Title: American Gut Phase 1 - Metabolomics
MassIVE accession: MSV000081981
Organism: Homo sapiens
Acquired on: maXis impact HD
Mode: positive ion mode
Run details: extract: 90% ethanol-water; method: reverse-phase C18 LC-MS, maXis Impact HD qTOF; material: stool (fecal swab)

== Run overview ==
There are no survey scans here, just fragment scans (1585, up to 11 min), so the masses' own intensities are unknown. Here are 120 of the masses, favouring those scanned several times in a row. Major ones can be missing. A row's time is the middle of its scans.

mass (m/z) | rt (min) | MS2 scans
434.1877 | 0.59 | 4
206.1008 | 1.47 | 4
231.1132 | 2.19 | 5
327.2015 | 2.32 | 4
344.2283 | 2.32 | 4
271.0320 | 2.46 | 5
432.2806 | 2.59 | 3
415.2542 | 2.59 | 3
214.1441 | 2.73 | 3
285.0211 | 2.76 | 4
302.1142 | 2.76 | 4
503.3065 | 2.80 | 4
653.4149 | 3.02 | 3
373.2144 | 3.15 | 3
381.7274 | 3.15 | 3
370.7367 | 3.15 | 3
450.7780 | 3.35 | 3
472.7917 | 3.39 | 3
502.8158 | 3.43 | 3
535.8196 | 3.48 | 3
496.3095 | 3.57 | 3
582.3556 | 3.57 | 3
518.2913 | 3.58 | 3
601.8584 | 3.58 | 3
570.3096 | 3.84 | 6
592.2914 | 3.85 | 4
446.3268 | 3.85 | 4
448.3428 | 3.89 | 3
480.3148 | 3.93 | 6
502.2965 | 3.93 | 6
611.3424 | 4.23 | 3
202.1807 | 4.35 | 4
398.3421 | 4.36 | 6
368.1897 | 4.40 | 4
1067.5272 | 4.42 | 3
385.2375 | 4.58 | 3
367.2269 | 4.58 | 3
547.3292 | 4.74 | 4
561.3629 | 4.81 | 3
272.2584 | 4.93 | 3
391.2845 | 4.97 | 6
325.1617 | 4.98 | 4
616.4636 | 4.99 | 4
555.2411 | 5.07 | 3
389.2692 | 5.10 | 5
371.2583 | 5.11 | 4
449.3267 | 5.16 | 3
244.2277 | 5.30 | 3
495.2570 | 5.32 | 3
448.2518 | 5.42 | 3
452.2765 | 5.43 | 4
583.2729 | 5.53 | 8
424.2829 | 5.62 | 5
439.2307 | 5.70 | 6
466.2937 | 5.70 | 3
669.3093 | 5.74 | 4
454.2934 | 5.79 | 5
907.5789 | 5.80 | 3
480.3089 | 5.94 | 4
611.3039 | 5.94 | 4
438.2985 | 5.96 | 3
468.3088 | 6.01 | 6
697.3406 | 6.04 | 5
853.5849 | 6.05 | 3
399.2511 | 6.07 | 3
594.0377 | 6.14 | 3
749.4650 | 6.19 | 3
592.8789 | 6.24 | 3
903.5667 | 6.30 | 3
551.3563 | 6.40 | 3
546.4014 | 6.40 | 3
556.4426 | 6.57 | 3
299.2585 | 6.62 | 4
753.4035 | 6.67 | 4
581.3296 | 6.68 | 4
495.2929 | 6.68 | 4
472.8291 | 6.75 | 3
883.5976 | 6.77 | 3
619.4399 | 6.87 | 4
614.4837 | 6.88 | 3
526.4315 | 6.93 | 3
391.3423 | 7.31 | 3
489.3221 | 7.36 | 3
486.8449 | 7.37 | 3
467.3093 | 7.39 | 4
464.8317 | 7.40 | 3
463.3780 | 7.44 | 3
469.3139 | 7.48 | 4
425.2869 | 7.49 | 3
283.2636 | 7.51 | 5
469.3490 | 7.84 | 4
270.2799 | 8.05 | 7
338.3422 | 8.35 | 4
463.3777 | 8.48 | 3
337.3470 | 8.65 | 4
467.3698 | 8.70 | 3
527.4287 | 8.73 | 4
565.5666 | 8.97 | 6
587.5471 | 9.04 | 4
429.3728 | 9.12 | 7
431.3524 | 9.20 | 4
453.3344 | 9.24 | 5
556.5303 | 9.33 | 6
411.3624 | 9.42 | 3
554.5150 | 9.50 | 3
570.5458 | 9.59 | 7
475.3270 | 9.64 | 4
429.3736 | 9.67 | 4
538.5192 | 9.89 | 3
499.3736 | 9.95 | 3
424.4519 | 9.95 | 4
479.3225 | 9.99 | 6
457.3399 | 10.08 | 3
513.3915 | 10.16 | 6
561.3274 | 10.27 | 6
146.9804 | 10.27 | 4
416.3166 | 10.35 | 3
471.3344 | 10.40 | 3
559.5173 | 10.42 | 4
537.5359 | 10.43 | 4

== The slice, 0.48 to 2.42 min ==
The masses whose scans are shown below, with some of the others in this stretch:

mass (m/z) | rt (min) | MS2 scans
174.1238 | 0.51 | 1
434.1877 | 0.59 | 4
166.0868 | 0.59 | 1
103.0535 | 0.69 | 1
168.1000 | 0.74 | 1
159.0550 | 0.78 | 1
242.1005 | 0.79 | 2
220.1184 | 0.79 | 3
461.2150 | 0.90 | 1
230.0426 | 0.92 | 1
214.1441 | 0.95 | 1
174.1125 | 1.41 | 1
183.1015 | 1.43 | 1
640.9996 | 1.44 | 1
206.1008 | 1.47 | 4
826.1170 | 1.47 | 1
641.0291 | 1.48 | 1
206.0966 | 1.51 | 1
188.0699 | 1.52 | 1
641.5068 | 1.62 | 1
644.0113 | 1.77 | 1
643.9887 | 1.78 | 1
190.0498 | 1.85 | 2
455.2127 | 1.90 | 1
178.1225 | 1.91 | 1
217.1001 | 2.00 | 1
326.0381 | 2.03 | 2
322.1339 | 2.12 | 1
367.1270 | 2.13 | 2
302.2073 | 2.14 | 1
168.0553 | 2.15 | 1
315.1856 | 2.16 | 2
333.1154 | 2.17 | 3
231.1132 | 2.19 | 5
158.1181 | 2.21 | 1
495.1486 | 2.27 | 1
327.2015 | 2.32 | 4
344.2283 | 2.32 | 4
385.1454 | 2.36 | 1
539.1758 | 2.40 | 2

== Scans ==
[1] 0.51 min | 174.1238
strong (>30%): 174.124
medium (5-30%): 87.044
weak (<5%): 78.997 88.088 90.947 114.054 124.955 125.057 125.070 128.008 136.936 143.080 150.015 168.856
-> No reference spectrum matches. Formula: undetermined. Fragments with one fitting formula: 88.088 C3H10N3+, 87.044 C4H7O2+.

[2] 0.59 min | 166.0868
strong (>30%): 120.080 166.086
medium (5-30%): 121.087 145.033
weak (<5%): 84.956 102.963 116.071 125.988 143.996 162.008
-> Likely Phenylalanine, NC(Cc1ccccc1)C(=O)O (C9H11NO2, [M+H]+). Confidence 0.87. Likely class: Carboxylic acids and derivatives. This scan alone may not settle the call.
Ranked candidates for C9H11NO2 [M+H]+: Phenylalanine, NC(Cc1ccccc1)C(=O)O: 0.87; other: 0.13
Peak assignments: 166.086 precursor; 120.080 C8H10N+ phenylalanine immonium

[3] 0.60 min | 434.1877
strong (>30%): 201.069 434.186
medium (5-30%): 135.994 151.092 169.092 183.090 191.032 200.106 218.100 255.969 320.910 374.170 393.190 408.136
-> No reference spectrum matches. Formula: undetermined.

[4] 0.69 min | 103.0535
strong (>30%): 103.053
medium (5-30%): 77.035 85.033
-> Composition C8H7+; not identified further. This scan alone may not settle the call.

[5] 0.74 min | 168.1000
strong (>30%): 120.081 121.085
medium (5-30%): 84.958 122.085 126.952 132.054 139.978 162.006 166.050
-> Composition C7H15NNaO2+; not identified further. Another ion of the same compound would help confirm this. Some main peaks are unassigned, so the spectrum may be mixed.

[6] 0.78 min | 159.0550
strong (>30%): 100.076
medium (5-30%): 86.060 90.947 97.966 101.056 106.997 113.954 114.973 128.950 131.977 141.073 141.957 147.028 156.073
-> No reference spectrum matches. Formula: undetermined.

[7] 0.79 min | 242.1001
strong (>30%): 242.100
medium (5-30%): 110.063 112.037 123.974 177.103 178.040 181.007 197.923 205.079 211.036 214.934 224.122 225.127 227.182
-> Composition C9H17NNaO5+; not identified further. Another ion of the same compound would help confirm this.

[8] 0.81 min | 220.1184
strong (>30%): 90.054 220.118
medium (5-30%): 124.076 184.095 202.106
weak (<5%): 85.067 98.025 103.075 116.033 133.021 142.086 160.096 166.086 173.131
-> C9H17NO5, seen as [M+H]+. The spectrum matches pantothenic acid, CC(C)(CO)C(O)C(=O)NCCC(=O)O (MSI level 2). Compound class: Organooxygen compounds.
Peak assignments: 220.118 precursor; 202.106 C9H16NO4+ (loss of H2O); 184.095 C9H14NO3+ (loss of 2 H2O); 166.086 C9H12NO2+ (loss of 3 H2O); 160.096 C7H14NO3+ (loss of C2H4O2); 142.086 C7H12NO2+ (loss of C2H6O3); 124.076 C7H10NO+; 116.033 C4H6NO3+; 103.075 C5H11O2+; 90.054 C3H8NO2+

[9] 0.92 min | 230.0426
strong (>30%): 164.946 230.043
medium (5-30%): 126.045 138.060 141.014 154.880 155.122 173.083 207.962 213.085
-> Best ion formula, uncertain: C10H9NNaO4+. Another ion of the same compound would help confirm this. Some main peaks are unassigned, so the spectrum may be mixed.

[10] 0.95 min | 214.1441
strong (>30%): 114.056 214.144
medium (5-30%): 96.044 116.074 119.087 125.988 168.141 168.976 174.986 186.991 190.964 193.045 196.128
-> Composition C11H20NO3+; not identified further. This scan alone may not settle the call.

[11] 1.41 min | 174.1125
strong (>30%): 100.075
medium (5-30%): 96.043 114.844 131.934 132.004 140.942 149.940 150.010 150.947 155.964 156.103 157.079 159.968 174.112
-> Ion C8H16NO3+, likely [M+H]+ of C8H15NO3; structure open. Confidence 0.98.
Peak assignments: 174.112 precursor; 100.075 C5H10NO+ (loss of C3H6O2)

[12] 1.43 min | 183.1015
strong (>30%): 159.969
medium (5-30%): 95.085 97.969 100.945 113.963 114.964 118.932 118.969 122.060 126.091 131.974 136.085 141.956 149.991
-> Reads as inorganic or metal-containing ion. Confidence 0.80.

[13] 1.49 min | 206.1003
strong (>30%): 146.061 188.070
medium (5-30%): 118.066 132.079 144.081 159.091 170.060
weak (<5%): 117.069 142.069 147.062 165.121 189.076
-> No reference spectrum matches. Formula: undetermined. Fragments with one fitting formula: 144.081 C10H10N+, 118.066 C8H8N+.

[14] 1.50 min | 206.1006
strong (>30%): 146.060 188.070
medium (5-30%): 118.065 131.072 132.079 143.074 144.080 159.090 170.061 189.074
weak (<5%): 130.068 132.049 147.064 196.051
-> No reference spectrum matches. Formula: undetermined. Fragments with one fitting formula: 144.080 C10H10N+, 118.065 C8H8N+.

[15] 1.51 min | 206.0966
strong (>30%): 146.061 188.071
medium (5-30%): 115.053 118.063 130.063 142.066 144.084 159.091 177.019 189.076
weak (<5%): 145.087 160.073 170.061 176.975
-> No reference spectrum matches. Formula: undetermined.

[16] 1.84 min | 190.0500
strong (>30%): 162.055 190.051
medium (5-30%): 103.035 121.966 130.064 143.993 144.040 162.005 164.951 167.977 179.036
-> Composition C10H8NO3+; not identified further. This scan alone may not settle the call.

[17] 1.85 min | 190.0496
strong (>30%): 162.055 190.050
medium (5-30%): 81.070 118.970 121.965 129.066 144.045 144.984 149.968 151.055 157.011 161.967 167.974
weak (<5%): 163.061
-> Likely Kynurenic acid, O=C(O)c1cc(=O)c2ccccc2[nH]1 (C10H7NO3, [M+H]+). This scan alone may not settle the call. Confidence 0.72.
Ranked candidates for C10H7NO3 [M+H]+: Kynurenic acid, O=C(O)c1cc(=O)c2ccccc2[nH]1: 0.72; other: 0.28
Peak assignments: 190.050 precursor; 162.055 C9H8NO2+ (loss of CO)

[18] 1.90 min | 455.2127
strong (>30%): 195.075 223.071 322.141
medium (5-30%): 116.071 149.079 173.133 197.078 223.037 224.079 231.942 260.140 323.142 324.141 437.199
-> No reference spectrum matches. Formula: undetermined. Fragments with one fitting formula: 173.133 C13H17+, 116.071 C5H10NO2+.

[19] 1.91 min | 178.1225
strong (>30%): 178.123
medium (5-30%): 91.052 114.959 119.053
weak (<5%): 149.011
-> Composition C11H16NO+; not identified further.

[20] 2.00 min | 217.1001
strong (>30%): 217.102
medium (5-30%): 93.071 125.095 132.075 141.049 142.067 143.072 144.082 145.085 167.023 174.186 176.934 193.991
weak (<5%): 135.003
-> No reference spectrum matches. Formula: undetermined. Mass differences fit C2H5NO2 to 142.067.

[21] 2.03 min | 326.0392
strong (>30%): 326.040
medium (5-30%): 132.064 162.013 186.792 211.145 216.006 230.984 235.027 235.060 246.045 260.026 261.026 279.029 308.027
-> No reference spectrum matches. Formula: undetermined. Mass differences fit H2O to 308.027. Fragments with one fitting formula: 132.064 C5H10NO3+.

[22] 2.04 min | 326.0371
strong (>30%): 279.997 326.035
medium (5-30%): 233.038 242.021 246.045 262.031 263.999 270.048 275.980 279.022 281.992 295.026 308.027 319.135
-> Best ion formula, uncertain: C11H12N5O3S2+. This scan alone may not settle the call.

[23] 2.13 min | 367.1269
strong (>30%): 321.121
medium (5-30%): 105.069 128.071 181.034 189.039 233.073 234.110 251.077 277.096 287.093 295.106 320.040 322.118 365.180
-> Best ion formula, uncertain: C20H19N2O5+. This scan alone may not settle the call. Confidence 0.82.
Peak assignments: 321.121 C19H17N2O3+ (loss of CH2O2); 295.106 C17H15N2O3+ (loss of C3H4O2); 277.096 C17H13N2O2+ (loss of C3H6O3); 251.077 C12H13NO5+•; 128.071 C6H10NO2+; 105.069 C8H9+

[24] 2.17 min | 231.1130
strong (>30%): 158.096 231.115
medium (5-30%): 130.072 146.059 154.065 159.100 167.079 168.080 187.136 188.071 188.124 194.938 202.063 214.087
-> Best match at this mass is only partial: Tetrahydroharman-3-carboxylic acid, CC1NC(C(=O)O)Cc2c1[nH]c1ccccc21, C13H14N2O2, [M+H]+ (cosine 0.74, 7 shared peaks). Tentative formulas, best first: C13H15N2O2+ 0.92. Top candidate: [M+H]+ of C13H14N2O2. If C13H15N2O2+: fragments: 214.087 C13H12NO2+, 188.071 C11H10NO2+, 168.080 C12H10N+, 158.096 C11H12N+, 154.065 C11H8N+, 146.059 C9H8NO+. Mass differences fit NH3 to 214.087.

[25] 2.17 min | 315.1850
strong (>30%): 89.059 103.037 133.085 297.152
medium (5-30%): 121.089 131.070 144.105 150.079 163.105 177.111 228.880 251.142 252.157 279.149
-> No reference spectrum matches. Formula: undetermined. Fragments with one fitting formula: 89.059 C4H9O2+. Often a marker: 89.059 (polyethylene glycol unit); isomers are possible.

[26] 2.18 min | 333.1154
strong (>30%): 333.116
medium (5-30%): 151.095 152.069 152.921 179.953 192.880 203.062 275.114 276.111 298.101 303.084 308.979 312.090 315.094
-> Best ion formula, uncertain: C12H22NaO9+. This scan alone may not settle the call.

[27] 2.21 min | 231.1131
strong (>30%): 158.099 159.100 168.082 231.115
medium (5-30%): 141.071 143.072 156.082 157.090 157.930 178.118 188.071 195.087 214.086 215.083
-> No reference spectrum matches. Formula: undetermined. Mass differences fit NH3 to 214.086, C2H5NO2 to 156.082.

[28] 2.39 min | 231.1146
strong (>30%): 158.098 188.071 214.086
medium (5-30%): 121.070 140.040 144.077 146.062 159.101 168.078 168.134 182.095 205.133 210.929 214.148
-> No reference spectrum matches. Formula: undetermined.

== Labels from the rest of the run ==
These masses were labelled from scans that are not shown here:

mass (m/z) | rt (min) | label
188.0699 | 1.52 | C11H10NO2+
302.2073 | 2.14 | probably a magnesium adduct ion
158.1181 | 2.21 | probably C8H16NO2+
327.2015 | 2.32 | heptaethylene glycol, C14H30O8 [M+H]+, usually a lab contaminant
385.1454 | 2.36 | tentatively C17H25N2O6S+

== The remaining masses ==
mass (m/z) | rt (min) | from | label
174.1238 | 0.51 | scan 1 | unlabelled
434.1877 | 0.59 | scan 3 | unlabelled
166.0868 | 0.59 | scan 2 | likely Phenylalanine, C9H11NO2 [M+H]+
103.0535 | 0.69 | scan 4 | probably C8H7+
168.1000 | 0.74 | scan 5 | probably C7H15NNaO2+ (the spectrum may be mixed)
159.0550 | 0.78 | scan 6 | unlabelled
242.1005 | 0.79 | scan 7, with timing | probably [M+Na]+ of the molecule that gives 220.1184 (putatively pantothenic acid)
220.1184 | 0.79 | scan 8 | putatively pantothenic acid, C9H17NO5 [M+H]+
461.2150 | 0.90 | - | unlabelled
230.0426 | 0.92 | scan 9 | tentatively C10H9NNaO4+ (the spectrum may be mixed)
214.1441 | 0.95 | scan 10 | probably C11H20NO3+
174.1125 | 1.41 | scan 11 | probably C8H15NO3 [M+H]+
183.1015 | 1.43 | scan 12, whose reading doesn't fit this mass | unlabelled
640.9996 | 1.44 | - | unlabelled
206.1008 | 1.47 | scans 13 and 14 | unlabelled
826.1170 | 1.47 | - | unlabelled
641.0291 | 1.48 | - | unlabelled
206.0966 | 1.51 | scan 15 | unlabelled
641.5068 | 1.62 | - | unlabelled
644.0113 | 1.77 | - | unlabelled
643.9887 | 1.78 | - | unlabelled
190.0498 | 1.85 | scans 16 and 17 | likely Kynurenic acid, C10H7NO3 [M+H]+
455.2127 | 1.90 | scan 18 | unlabelled
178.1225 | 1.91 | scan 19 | probably C11H16NO+
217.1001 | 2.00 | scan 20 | unlabelled
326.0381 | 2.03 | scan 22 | tentatively C11H12N5O3S2+
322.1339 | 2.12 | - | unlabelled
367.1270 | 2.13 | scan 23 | tentatively C20H19N2O5+
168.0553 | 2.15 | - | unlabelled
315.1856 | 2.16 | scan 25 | unlabelled
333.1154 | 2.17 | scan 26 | tentatively C12H22NaO9+
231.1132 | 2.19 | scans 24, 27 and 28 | unlabelled
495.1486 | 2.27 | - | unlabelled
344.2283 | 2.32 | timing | probably [M+NH4]+ of the molecule that gives 327.2015 (heptaethylene glycol), usually a lab contaminant
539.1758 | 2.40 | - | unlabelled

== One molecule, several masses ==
- At 0.79 min, 2 masses probably come from one molecule, putatively pantothenic acid (C9H17NO5): 220.1184 [M+H]+ and 242.1005 [M+Na]+.
- At 2.32 min, 2 masses probably come from one molecule, heptaethylene glycol (C14H30O8), usually a lab contaminant: 327.2015 [M+H]+ and 344.2283 [M+NH4]+.